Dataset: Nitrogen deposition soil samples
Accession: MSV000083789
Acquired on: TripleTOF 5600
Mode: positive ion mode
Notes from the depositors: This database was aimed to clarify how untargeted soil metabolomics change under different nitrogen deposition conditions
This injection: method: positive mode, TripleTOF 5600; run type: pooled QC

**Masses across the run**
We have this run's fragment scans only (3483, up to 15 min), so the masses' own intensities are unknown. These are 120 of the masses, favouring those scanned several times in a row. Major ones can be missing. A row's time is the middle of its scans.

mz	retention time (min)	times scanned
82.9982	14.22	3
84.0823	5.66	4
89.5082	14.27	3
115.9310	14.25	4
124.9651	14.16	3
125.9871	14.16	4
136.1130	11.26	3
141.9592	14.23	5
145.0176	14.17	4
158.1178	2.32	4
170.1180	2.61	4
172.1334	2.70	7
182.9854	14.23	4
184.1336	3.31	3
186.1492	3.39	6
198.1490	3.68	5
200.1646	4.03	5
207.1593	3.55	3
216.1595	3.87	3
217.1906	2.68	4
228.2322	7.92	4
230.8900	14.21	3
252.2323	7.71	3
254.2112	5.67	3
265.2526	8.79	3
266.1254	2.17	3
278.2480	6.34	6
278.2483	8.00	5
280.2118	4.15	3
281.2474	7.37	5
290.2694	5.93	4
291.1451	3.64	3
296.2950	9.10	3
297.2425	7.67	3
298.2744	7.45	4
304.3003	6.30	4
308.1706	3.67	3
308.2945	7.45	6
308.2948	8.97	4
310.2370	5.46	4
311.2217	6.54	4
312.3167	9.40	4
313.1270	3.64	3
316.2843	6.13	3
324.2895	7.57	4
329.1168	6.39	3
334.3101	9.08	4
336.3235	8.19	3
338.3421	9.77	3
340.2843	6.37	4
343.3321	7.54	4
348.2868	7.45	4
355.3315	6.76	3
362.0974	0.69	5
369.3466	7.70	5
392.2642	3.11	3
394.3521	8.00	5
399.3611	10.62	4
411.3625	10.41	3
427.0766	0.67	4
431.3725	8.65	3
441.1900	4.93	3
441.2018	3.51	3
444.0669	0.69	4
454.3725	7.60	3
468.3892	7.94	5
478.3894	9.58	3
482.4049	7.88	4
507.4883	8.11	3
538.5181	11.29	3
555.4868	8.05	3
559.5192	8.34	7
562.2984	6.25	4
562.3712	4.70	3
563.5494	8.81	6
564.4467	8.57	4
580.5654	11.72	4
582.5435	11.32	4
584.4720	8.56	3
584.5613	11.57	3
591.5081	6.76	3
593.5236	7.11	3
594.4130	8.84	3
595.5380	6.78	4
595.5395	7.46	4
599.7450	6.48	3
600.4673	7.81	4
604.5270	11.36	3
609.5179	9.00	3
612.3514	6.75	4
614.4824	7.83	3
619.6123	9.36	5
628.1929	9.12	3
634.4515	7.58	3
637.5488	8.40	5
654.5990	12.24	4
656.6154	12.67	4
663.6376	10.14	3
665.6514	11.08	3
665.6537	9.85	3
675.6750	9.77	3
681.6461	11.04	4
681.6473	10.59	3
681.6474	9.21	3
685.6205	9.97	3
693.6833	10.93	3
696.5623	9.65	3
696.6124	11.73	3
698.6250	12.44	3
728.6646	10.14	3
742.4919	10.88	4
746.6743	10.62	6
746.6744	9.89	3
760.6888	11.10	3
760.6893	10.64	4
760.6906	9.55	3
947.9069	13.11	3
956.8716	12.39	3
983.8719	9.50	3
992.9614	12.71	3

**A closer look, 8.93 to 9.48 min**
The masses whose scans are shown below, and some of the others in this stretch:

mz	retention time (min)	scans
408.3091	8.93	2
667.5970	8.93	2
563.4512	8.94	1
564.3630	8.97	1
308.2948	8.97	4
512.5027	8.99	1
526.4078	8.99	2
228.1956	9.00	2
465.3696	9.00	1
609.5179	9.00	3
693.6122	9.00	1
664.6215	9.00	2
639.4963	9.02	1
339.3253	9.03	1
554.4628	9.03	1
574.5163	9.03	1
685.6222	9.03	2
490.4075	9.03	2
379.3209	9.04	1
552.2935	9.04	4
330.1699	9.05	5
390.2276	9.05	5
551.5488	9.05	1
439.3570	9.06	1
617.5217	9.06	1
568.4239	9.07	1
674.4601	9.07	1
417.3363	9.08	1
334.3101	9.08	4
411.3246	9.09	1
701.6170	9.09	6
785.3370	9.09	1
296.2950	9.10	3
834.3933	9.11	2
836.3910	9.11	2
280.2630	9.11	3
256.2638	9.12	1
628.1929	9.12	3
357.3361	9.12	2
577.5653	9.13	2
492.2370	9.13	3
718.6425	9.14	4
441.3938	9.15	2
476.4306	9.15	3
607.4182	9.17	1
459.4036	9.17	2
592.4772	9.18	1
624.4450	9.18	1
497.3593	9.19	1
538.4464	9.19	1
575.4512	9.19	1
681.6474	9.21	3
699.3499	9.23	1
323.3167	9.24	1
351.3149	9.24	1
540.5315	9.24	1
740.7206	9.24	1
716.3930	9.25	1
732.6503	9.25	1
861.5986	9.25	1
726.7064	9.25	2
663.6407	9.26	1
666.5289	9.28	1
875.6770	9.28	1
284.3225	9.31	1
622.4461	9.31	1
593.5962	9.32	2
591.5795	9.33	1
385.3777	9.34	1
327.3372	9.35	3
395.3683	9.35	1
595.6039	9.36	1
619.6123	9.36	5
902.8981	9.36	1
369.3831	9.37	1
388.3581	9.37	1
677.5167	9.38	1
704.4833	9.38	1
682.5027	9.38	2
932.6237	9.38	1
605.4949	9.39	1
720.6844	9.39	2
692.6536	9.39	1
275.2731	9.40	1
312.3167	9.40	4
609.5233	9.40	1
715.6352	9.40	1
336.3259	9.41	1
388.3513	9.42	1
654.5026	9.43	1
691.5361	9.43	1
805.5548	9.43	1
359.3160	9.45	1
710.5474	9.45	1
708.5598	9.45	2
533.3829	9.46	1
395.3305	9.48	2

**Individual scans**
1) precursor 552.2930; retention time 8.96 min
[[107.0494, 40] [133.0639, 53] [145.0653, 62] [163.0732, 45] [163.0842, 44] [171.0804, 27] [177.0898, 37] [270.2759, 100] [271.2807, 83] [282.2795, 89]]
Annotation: Best ion formula, uncertain: C32H42NO7+. A better scan would help confirm this.

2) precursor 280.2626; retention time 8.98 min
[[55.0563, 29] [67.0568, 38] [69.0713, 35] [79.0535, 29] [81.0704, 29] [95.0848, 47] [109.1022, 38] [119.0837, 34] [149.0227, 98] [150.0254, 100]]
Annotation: Ion formula C18H34NO+; adduct and structure open. A better scan would help confirm this. Much of the strong signal is not assigned to this ion.

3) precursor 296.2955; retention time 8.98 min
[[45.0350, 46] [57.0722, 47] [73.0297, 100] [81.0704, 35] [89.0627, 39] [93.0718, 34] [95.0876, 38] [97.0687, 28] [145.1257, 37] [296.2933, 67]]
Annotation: Ion formula C19H38NO+; adduct and structure open. A better scan would help confirm this. Much of the strong signal is not assigned to this ion.

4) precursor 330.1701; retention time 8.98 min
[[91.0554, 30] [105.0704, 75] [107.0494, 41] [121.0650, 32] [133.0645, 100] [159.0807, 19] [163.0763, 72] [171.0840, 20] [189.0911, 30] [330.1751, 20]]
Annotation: [M+NH4]+ of C19H20O4; a weak lead is c1cc(OCC2CO2)ccc1Cc1ccc(OCC2CO2)cc1 or something close to it. Confidence 0.55. Likely class: Benzene and substituted derivatives.
Fragment ions:
91.0554 C7H7+
105.0704 C8H9+
107.0494 C7H7O+
121.0650 C8H9O+
133.0645 C9H9O+
159.0807 C11H11O+
163.0763 C10H11O2+
189.0911 C12H13O2+
Candidates for C19H20O4 [M+NH4]+, with the chance of each:
0.30 c1cc(OCC2CO2)ccc1Cc1ccc(OCC2CO2)cc1
0.12 c1ccc(OCC2CO2)c(Cc2ccccc2OCC2CO2)c1
0.07 c1ccc(OCC2CO2)c(Cc2ccc(OCC3CO3)cc2)c1
0.51 not listed

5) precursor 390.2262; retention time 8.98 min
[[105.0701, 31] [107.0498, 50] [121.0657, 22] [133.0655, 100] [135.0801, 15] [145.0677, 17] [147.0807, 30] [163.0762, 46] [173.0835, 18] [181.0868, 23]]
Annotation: Ion formula C22H32NO5+; adduct and structure open. Confidence 0.99.
Fragment ions:
105.0701 C8H9+
107.0498 C7H7O+
121.0657 C8H9O+
133.0655 C9H9O+
135.0801 C9H11O+
147.0807 C10H11O+
163.0762 C10H11O2+
181.0868 C10H13O3+

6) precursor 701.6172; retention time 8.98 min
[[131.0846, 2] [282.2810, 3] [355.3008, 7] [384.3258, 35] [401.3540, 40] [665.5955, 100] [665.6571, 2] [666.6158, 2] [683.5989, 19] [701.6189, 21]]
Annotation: [M+H]+ of C44H80N2O4; a weak lead is CCCCCCC(O)CCCCCCCCCCC(=O)NCc1cccc(CNC(=O)CCCCCCCCCCC(O)CCCCCC)c1 or something close to it. Confidence 0.55. Likely class: Fatty Acyls.
Fragment ions:
384.3258 C26H42NO+
401.3540 C26H45N2O+
665.5955 C44H77N2O2+
701.6189 precursor

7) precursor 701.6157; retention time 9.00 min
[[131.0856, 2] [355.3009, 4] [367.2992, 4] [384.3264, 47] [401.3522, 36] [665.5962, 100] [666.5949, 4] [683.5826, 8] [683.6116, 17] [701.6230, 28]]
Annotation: [M+H]+ of C44H80N2O4; a weak lead is CCCCCCC(O)CCCCCCCCCCC(=O)NCc1cccc(CNC(=O)CCCCCCCCCCC(O)CCCCCC)c1 or something close to it. Confidence 0.55.
Fragment ions:
355.3009 C25H39O+
384.3264 C26H42NO+
401.3522 C26H45N2O+
665.5962 C44H77N2O2+
683.6116 C44H79N2O3+
701.6230 precursor

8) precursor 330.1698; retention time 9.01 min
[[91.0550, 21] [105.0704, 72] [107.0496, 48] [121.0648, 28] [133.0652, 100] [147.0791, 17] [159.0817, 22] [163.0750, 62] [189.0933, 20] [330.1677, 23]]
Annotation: [M+NH4]+ of C19H20O4; a weak lead is c1cc(OCC2CO2)ccc1Cc1ccc(OCC2CO2)cc1 or something close to it. Confidence 0.56. Likely class: Benzene and substituted derivatives.
Fragment ions:
91.0550 C7H7+
105.0704 C8H9+
107.0496 C7H7O+
121.0648 C8H9O+
133.0652 C9H9O+
147.0791 C10H11O+
159.0817 C11H11O+
163.0750 C10H11O2+
189.0933 C12H13O2+
330.1677 precursor
Candidates for C19H20O4 [M+NH4]+, with the chance of each:
0.30 c1cc(OCC2CO2)ccc1Cc1ccc(OCC2CO2)cc1
0.12 c1ccc(OCC2CO2)c(Cc2ccccc2OCC2CO2)c1
0.07 c1ccc(OCC2CO2)c(Cc2ccc(OCC3CO3)cc2)c1
0.51 not listed

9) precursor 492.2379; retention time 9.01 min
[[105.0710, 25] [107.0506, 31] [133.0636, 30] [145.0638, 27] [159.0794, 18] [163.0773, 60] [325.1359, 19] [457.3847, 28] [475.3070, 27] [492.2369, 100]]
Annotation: Ion formula C29H34NO6+; adduct and structure open. A better scan would help confirm this. Confidence 0.97.
Fragment ions:
105.0710 C8H9+
107.0506 C7H7O+
133.0636 C9H9O+
145.0638 C10H9O+
159.0794 C11H11O+
163.0773 C10H11O2+
492.2369 precursor

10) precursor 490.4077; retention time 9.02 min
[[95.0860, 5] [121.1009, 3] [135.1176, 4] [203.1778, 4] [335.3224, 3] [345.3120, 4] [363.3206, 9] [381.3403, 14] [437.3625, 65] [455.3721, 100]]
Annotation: Tentatively the lipid MG 24:1;O2 (C27H52O6, [M+NH4]+). Confidence 0.54.
Fragment ions:
95.0860 C7H11+
345.3120 C24H41O+
381.3403 C24H45O3+
437.3625 C27H49O4+
455.3721 C27H51O5+

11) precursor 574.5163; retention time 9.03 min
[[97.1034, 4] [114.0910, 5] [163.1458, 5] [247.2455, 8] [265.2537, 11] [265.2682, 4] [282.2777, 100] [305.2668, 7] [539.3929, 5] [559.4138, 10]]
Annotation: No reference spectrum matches. Tentative formulas, best first: C37H68NO3+, score 0.39.

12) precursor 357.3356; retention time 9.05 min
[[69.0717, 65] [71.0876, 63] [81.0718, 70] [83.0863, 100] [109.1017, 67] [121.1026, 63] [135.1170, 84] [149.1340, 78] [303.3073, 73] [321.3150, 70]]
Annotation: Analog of 16-hydroxypalmitic acid (O=C(O)CCCCCCCCCCCCCCCO); mass difference +84.0939, +C6H12. That gives C22H44O3 ([M+H]+). Most simply C6H12 more (longer chain), position undetermined. Treat the relationship as a lead only.
Fragment ions:
69.0717 C5H9+
71.0876 C5H11+
81.0718 C6H9+
83.0863 C6H11+
109.1017 C8H13+
121.1026 C9H13+
135.1170 C10H15+
149.1340 C11H17+
303.3073 C22H39+
321.3150 C22H41O+

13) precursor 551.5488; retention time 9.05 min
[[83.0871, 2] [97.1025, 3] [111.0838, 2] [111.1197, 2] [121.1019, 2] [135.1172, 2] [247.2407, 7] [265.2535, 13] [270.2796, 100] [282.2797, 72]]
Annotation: Ion formula C35H71N2O2+; adduct and structure open. Confidence 0.99.
Fragment ions:
265.2535 C18H33O+
270.2796 C17H36NO+
282.2797 C18H36NO+

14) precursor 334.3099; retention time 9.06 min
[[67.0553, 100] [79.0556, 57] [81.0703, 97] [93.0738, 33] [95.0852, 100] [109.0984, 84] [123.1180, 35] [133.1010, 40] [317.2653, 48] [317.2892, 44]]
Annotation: Ion formula C22H40NO+; adduct and structure open. Confidence 1.00.
Fragment ions:
67.0553 C5H7+
79.0556 C6H7+
81.0703 C6H9+
95.0852 C7H11+
123.1180 C9H15+
133.1010 C10H13+

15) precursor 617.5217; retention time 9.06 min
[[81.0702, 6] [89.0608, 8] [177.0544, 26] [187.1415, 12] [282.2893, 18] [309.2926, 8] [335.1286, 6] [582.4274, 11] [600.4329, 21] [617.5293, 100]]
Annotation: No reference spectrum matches. No confident formula. Small ions: 89.0608 C4H9O2+. Possible markers: 89.0608 (polyethylene glycol unit).

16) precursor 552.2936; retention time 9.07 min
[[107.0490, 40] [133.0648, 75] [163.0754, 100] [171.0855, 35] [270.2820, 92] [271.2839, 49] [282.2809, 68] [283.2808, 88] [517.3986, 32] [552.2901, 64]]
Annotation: Best ion formula, uncertain: C32H42NO7+. A better scan would help confirm this. Confidence 0.76.
Fragment ions:
107.0490 C7H7O+
133.0648 C9H9O+
163.0754 C10H11O2+

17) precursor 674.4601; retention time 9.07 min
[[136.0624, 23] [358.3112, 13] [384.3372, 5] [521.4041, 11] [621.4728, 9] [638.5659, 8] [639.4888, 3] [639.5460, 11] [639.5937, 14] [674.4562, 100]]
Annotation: Ion formula C37H65NNaO8+; adduct and structure open. This ion alone may not settle the call. Confidence 0.93.
Fragment ions:
136.0624 C4H10NO4+
621.4728 C37H65O7+
674.4562 precursor

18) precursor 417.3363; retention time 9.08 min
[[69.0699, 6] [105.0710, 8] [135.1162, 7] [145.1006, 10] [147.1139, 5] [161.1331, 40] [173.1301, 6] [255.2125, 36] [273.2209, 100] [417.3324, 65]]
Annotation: [M+H]+, C27H44O3, CC1CCC2(OC1)OC1CC3C4CCC5CC(O)CCC5(C)C4CCC3(C)C1C2C, Tigogenin [level 2]. Class: Lipids and lipid-like molecules / Prenol lipids.
Fragment ions:
69.0699 C5H9+
105.0710 C8H9+
135.1162 C10H15+
145.1006 C11H13+
161.1331 C12H17+
255.2125 C19H27+
273.2209 C19H29O+

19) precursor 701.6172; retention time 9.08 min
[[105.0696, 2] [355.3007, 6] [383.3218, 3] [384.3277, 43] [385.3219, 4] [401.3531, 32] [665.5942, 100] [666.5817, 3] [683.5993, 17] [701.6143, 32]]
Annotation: [M+H]+ of C44H80N2O4; a weak lead is CCCCCCC(O)CCCCCCCCCCC(=O)NCc1cccc(CNC(=O)CCCCCCCCCCC(O)CCCCCC)c1 or something close to it. Confidence 0.55.
Fragment ions:
384.3277 C26H42NO+
385.3219 C25H41N2O+
401.3531 C26H45N2O+
665.5942 C44H77N2O2+
701.6143 precursor

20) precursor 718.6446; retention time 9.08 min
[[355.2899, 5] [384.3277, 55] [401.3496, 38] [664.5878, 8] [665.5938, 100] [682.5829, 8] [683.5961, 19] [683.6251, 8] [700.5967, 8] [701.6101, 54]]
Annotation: Best ion formula, uncertain: C44H84N3O4+. A better scan would help confirm this. Confidence 0.81.
Fragment ions:
665.5938 C44H77N2O2+
Candidates for C44H80N2O4 [M+NH4]+, with the chance of each:
0.27 CCCCCCC(O)CCCCCCCCCCC(=O)NCc1cccc(CNC(=O)CCCCCCCCCCC(O)CCCCCC)c1
0.06 CCCCCCC(O)CCCCCCCCCCC(=O)NCc1ccc(CNC(=O)CCCCCCCCCCC(O)CCCCCC)cc1
0.67 not listed

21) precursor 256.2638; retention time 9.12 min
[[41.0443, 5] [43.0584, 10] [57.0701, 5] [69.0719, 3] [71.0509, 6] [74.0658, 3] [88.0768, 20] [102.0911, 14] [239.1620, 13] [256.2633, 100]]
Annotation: Likely formula C16H33NO ([M+H]+, ion C16H34NO+). Confidence 0.96.
Fragment ions:
57.0701 C4H9+
69.0719 C5H9+
71.0509 C4H7O+
88.0768 C4H10NO+
102.0911 C5H12NO+
256.2633 precursor
Candidates for C16H33NO [M+H]+, with the chance of each:
0.36 4-Dodecylmorpholine, CCCCCCCCCCCCN1CCOCC1
0.12 Palmitamide, CCCCCCCCCCCCCCCC(N)=O
0.52 not listed

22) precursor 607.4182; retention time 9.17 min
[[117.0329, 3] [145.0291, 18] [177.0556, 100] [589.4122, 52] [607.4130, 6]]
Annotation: Likely formula C35H58O8 ([M+H]+, ion C35H59O8+). Confidence 1.00. Likely class: Cinnamic acids and derivatives.
Fragment ions:
145.0291 C9H5O2+
177.0556 C10H9O3+
589.4122 C35H57O7+
Candidates for C35H58O8 [M+H]+, with the chance of each:
0.13 COc1cc(C=CC(=O)OCC(O)COC(=O)CCCCCCCCCCCCCCCCCCCCCO)ccc1O (in silico)
0.09 COc1cc(C=CC(=O)OCCCCCCCCCCCCCCCCCCCCCC(=O)OCC(O)CO)ccc1O (in silico)
0.78 not listed

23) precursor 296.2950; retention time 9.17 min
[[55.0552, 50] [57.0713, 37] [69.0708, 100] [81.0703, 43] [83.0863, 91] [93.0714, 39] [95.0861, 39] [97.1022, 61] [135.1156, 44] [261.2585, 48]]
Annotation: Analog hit: FA 18:1 amide | [M+H]+ | delta +14.0157 | +CH2. Ion C19H38NO+, neutral C19H37NO. Most simply one more CH2 (methylated form or homolog), position undetermined. The scaffold is a hypothesis.
Fragment ions:
55.0552 C4H7+
57.0713 C4H9+
69.0708 C5H9+
81.0703 C6H9+
83.0863 C6H11+
93.0714 C7H9+
95.0861 C7H11+
97.1022 C7H13+
135.1156 C10H15+
261.2585 C19H33+

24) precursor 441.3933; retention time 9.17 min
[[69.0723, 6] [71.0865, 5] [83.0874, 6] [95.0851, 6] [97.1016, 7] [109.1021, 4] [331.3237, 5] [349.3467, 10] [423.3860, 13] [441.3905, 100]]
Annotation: Ion formula C27H53O4+; adduct and structure open. Confidence 0.99. Likely class: Glycerolipids.
Fragment ions:
71.0865 C5H11+
83.0874 C6H11+
95.0851 C7H11+
97.1016 C7H13+
109.1021 C8H13+
331.3237 C20H43O3+
349.3467 C24H45O+
423.3860 C27H51O3+
441.3905 precursor

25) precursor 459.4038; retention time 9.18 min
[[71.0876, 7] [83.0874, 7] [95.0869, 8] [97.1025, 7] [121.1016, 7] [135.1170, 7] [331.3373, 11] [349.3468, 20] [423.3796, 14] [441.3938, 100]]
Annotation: Probably MG 24:0;O, C27H54O5, as [M+H]+. Confidence 0.70.
Fragment ions:
71.0876 C5H11+
83.0874 C6H11+
95.0869 C7H11+
97.1025 C7H13+
121.1016 C9H13+
135.1170 C10H15+
331.3373 C24H43+
349.3468 C24H45O+
423.3796 C27H51O3+
441.3938 C27H53O4+

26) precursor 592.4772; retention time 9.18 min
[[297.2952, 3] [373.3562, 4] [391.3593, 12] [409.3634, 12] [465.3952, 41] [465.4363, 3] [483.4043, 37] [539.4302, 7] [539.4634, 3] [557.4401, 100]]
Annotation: [M+NH4]+ of C32H62O8; a weak lead is bis[(2S)-2,3-dihydroxypropyl] hexacosanedioate, O=C(CCCCCCCCCCCCCCCCCCCCCCCCC(=O)OCC(O)CO)OCC(O)CO or something close to it. Confidence 0.51. Likely class: Glycerolipids.
Fragment ions:
465.3952 C29H53O4+
483.4043 C29H55O5+
539.4302 C32H59O6+
557.4401 C32H61O7+

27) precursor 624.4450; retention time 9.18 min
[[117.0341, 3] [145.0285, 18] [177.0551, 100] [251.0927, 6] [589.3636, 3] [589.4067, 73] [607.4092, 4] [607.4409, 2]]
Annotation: Comes out with scan 22, and the two masses fit one molecule, C35H58O8, as [M+H]+ there and [M+NH4]+ here. So this ion is probably C35H62NO8+.
Fragment ions:
145.0285 C9H5O2+
177.0551 C10H9O3+
251.0927 C13H15O5+
589.4067 C35H57O7+
Candidates for C35H58O8 [M+NH4]+, with the chance of each:
0.11 COc1cc(C=CC(=O)OCC(O)COC(=O)CCCCCCCCCCCCCCCCCCCCCO)ccc1O (in silico)
0.05 COc1cc(C=CC(=O)OCCCCCCCCCCCCCCCCCCCCCC(=O)OCC(O)CO)ccc1O (in silico)
0.84 not listed

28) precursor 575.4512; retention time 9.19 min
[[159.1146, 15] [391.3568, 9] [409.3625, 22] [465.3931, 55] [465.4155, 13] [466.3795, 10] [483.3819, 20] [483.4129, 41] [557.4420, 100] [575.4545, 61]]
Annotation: Comes out with scan 26, and the two masses fit one molecule, C32H62O8, as [M+NH4]+ there and [M+H]+ here. The ion is then C32H63O8+.
Fragment ions:
465.3931 C29H53O4+
557.4420 C32H61O7+
575.4545 precursor

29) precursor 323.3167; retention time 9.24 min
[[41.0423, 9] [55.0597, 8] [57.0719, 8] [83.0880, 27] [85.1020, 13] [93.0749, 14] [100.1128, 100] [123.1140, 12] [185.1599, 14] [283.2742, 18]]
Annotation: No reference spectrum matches. Tentative formulas, best first: C19H39N4+, score 0.08. Small ions: 100.1128 C6H14N+, 85.1020 C6H13+, 57.0719 C4H9+.

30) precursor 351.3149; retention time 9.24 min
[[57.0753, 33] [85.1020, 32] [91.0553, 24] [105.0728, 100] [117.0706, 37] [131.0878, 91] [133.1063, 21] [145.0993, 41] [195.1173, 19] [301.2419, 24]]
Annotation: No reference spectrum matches. No confident formula. Small ions: 85.1020 C6H13+.

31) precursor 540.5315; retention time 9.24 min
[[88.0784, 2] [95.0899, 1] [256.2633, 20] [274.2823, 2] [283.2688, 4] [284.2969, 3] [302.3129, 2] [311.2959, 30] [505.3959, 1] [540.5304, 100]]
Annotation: Ion formula C34H70NO3+; adduct and structure open. Confidence 0.99.
Fragment ions:
256.2633 C16H34NO+
284.2969 C18H38NO+
311.2959 C20H39O2+
540.5304 precursor

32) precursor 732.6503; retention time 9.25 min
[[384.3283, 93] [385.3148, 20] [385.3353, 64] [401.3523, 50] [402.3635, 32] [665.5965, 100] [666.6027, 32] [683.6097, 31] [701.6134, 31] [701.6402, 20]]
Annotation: Best ion formula, uncertain: C46H86NO5+. Confidence 0.58.
Fragment ions:
384.3283 C26H42NO+
385.3148 C26H41O2+
402.3635 C23H48NO4+
701.6134 C45H81O5+

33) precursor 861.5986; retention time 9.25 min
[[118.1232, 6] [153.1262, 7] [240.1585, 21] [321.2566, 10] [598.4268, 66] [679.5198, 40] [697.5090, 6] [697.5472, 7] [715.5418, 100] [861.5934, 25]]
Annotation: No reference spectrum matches. No confident formula. Losses from the precursor: C6H10O4 to 715.5418. Small ions: 118.1232 C6H16NO+.

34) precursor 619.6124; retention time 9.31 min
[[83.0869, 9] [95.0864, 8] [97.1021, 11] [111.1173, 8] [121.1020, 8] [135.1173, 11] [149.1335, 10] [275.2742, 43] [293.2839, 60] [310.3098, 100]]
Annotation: Ion formula C40H79N2O2+; adduct and structure open. Confidence 0.93.
Fragment ions:
83.0869 C6H11+
95.0864 C7H11+
97.1021 C7H13+
111.1173 C8H15+
121.1020 C9H13+
135.1173 C10H15+
149.1335 C11H17+
275.2742 C20H35+
293.2839 C20H37O+
310.3098 C20H40NO+

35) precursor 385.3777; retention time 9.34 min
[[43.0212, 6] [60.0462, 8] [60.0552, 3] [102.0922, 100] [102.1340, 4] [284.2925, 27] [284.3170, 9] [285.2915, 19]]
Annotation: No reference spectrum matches. Tentative formulas, best first: C23H49N2O2+, score 0.59. Top candidate: [M+H]+ of C23H48N2O2. Under C23H49N2O2+: assigned product ions: 285.2915 C17H37N2O+, 284.2925 C18H38NO+, 102.0922 C5H12NO+, 60.0462 C2H6NO+.

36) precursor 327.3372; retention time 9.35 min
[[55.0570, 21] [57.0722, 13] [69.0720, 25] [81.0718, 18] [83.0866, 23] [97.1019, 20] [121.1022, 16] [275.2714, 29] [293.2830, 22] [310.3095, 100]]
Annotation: Likely formula C20H42N2O ([M+H]+, ion C20H43N2O+). Confidence 0.87.
Fragment ions:
69.0720 C5H9+
81.0718 C6H9+
83.0866 C6H11+
97.1019 C7H13+
121.1022 C9H13+
310.3095 C20H40NO+

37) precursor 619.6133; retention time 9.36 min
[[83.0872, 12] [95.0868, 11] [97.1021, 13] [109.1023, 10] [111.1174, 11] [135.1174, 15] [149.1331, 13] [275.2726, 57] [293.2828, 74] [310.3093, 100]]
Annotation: Ion formula C40H79N2O2+; adduct and structure open. Confidence 0.93.
Fragment ions:
83.0872 C6H11+
95.0868 C7H11+
97.1021 C7H13+
109.1023 C8H13+
111.1174 C8H15+
135.1174 C10H15+
149.1331 C11H17+
293.2828 C20H37O+
310.3093 C20H40NO+

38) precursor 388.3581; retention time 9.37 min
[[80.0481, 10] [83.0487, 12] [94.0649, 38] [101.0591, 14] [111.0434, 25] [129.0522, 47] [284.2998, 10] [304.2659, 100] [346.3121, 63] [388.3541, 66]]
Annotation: Likely formula C26H45NO ([M+H]+, ion C26H46NO+). Confidence 0.90. Likely class: Benzene and substituted derivatives.
Fragment ions:
80.0481 C5H6N+
83.0487 C5H7O+
94.0649 C6H8N+
304.2659 C20H34NO+
346.3121 C23H40NO+
388.3541 precursor
Candidates for C26H45NO [M+H]+, with the chance of each:
0.35 N-[2,6-di(propan-2-yl)phenyl]tetradecanamide, CCCCCCCCCCCCCC(=O)Nc1c(C(C)C)cccc1C(C)C
0.65 not listed

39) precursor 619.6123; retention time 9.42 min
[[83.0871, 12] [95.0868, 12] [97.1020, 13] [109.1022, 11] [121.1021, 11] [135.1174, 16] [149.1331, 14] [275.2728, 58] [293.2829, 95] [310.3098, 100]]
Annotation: Ion formula C40H79N2O2+; adduct and structure open. Confidence 0.93.
Fragment ions:
83.0871 C6H11+
95.0868 C7H11+
97.1020 C7H13+
109.1022 C8H13+
121.1021 C9H13+
135.1174 C10H15+
149.1331 C11H17+
293.2829 C20H37O+
310.3098 C20H40NO+

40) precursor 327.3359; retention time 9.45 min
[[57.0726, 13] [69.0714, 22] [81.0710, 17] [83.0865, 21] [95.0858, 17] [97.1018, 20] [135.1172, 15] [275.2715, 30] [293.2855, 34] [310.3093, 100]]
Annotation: Likely formula C20H42N2O ([M+H]+, ion C20H43N2O+). Confidence 0.87.
Fragment ions:
69.0714 C5H9+
81.0710 C6H9+
83.0865 C6H11+
95.0858 C7H11+
97.1018 C7H13+
135.1172 C10H15+
310.3093 C20H40NO+

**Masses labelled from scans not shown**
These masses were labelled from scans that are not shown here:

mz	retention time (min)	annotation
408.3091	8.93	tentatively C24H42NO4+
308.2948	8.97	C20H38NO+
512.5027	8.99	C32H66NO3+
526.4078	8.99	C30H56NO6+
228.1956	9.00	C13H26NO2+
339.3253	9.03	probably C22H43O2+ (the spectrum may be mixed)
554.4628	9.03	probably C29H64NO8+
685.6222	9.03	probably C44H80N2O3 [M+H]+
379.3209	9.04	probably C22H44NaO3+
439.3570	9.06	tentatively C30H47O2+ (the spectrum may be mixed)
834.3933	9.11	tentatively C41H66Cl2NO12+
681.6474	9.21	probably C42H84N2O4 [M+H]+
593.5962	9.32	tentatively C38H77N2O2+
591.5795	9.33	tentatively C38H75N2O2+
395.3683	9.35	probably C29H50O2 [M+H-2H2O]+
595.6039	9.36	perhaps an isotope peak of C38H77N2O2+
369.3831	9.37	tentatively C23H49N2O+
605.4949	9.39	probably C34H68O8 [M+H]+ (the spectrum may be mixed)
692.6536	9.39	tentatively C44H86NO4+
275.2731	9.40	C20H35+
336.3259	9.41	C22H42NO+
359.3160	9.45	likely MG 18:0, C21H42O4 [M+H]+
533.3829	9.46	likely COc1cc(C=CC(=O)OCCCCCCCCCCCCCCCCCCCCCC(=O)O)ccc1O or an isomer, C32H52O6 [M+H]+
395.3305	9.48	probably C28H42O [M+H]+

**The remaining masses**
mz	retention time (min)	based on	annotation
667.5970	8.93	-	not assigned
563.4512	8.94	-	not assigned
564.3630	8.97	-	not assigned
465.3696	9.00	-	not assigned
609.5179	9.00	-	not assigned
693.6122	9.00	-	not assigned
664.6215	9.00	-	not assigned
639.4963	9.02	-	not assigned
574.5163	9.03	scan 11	not assigned
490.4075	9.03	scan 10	tentatively MG 24:1;O2, C27H52O6 [M+NH4]+
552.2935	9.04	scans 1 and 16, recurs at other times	tentatively C32H42NO7+ (perhaps background, or a peak's tail)
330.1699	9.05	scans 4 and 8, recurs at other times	tentatively c1cc(OCC2CO2)ccc1Cc1ccc(OCC2CO2)cc1 or an isomer, C19H20O4 [M+NH4]+, usually a lab contaminant (perhaps background, or a peak's tail)
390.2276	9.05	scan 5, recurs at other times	C22H32NO5+ (perhaps background, or a peak's tail)
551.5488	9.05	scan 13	C35H71N2O2+
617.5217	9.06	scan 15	not assigned
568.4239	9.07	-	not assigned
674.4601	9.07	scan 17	probably C37H65NNaO8+
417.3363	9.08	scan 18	putatively Tigogenin, C27H44O3 [M+H]+
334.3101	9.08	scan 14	C22H40NO+
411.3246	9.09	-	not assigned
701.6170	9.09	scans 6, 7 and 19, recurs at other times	tentatively CCCCCCC(O)CCCCCCCCCCC(=O)NCc1cccc(CNC(=O)CCCCCCCCCCC(O)CCCCCC)c1 or an isomer, C44H80N2O4 [M+H]+, usually a lab contaminant (perhaps background, or a peak's tail)
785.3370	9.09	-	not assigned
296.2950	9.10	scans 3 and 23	probably C19H37NO [M+H]+
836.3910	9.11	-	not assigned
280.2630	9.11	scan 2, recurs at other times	probably C18H34NO+ (the spectrum may be mixed) (perhaps background, or a peak's tail)
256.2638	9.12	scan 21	probably C16H33NO [M+H]+
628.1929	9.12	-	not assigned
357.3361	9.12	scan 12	probably C22H44O3 [M+H]+
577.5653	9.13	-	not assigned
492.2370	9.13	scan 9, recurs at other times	probably C29H34NO6+ (perhaps background, or a peak's tail)
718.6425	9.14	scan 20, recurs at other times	tentatively C44H84N3O4+ (perhaps background, or a peak's tail)
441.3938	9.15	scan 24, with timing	probably [M+H-H2O]+ of the molecule that gives 459.4036 (likely MG 24:0;O)
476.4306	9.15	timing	probably [M+NH4]+ of the molecule that gives 459.4036 (likely MG 24:0;O)
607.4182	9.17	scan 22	probably C35H58O8 [M+H]+
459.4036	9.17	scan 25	likely MG 24:0;O, C27H54O5 [M+H]+
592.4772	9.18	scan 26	tentatively bis[(2S)-2,3-dihydroxypropyl] hexacosanedioate or an isomer, C32H62O8 [M+NH4]+
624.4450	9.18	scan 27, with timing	probably [M+NH4]+ of the molecule that gives 607.4182 (C35H58O8)
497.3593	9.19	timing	probably [M+K]+ of the molecule that gives 459.4036 (likely MG 24:0;O)
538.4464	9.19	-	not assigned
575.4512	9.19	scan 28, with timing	probably [M+H]+ of the molecule that gives 592.4772 (C32H62O8)
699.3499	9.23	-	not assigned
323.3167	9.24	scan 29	not assigned
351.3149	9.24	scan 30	not assigned
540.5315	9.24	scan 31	C34H70NO3+
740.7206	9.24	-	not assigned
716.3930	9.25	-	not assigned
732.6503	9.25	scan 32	tentatively C46H86NO5+
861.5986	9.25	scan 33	not assigned
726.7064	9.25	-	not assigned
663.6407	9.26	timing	probably [M+H-H2O]+ of the molecule that gives 681.6474 (C42H84N2O4)
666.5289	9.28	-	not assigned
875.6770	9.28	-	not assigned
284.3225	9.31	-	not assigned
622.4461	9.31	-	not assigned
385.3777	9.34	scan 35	not assigned
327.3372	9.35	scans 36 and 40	probably C20H42N2O [M+H]+
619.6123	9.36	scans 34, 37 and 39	C40H79N2O2+
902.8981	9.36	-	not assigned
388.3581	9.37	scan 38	probably C26H45NO [M+H]+
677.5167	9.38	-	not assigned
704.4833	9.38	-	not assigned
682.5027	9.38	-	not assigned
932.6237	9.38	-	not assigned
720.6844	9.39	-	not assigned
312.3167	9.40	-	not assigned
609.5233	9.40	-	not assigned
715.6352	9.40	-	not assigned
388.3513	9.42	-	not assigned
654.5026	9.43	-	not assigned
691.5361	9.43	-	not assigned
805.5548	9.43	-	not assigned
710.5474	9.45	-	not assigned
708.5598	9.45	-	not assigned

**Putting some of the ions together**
- At 9.17 min, 2 masses probably come from one molecule, C35H58O8: 607.4182 [M+H]+ and 624.4450 [M+NH4]+.
- At 9.17 min, 4 masses probably come from one molecule, likely MG 24:0;O (C27H54O5): 459.4036 [M+H]+, 476.4306 [M+NH4]+, 497.3593 [M+K]+ and 441.3938 [M+H-H2O]+.
- At 9.18 min, 2 masses probably come from one molecule, tentatively bis[(2S)-2,3-dihydroxypropyl] hexacosanedioate or an isomer (C32H62O8): 592.4772 [M+NH4]+ and 575.4512 [M+H]+.
- At 9.21 min, 2 masses probably come from one molecule, C42H84N2O4: 681.6474 [M+H]+ and 663.6407 [M+H-H2O]+.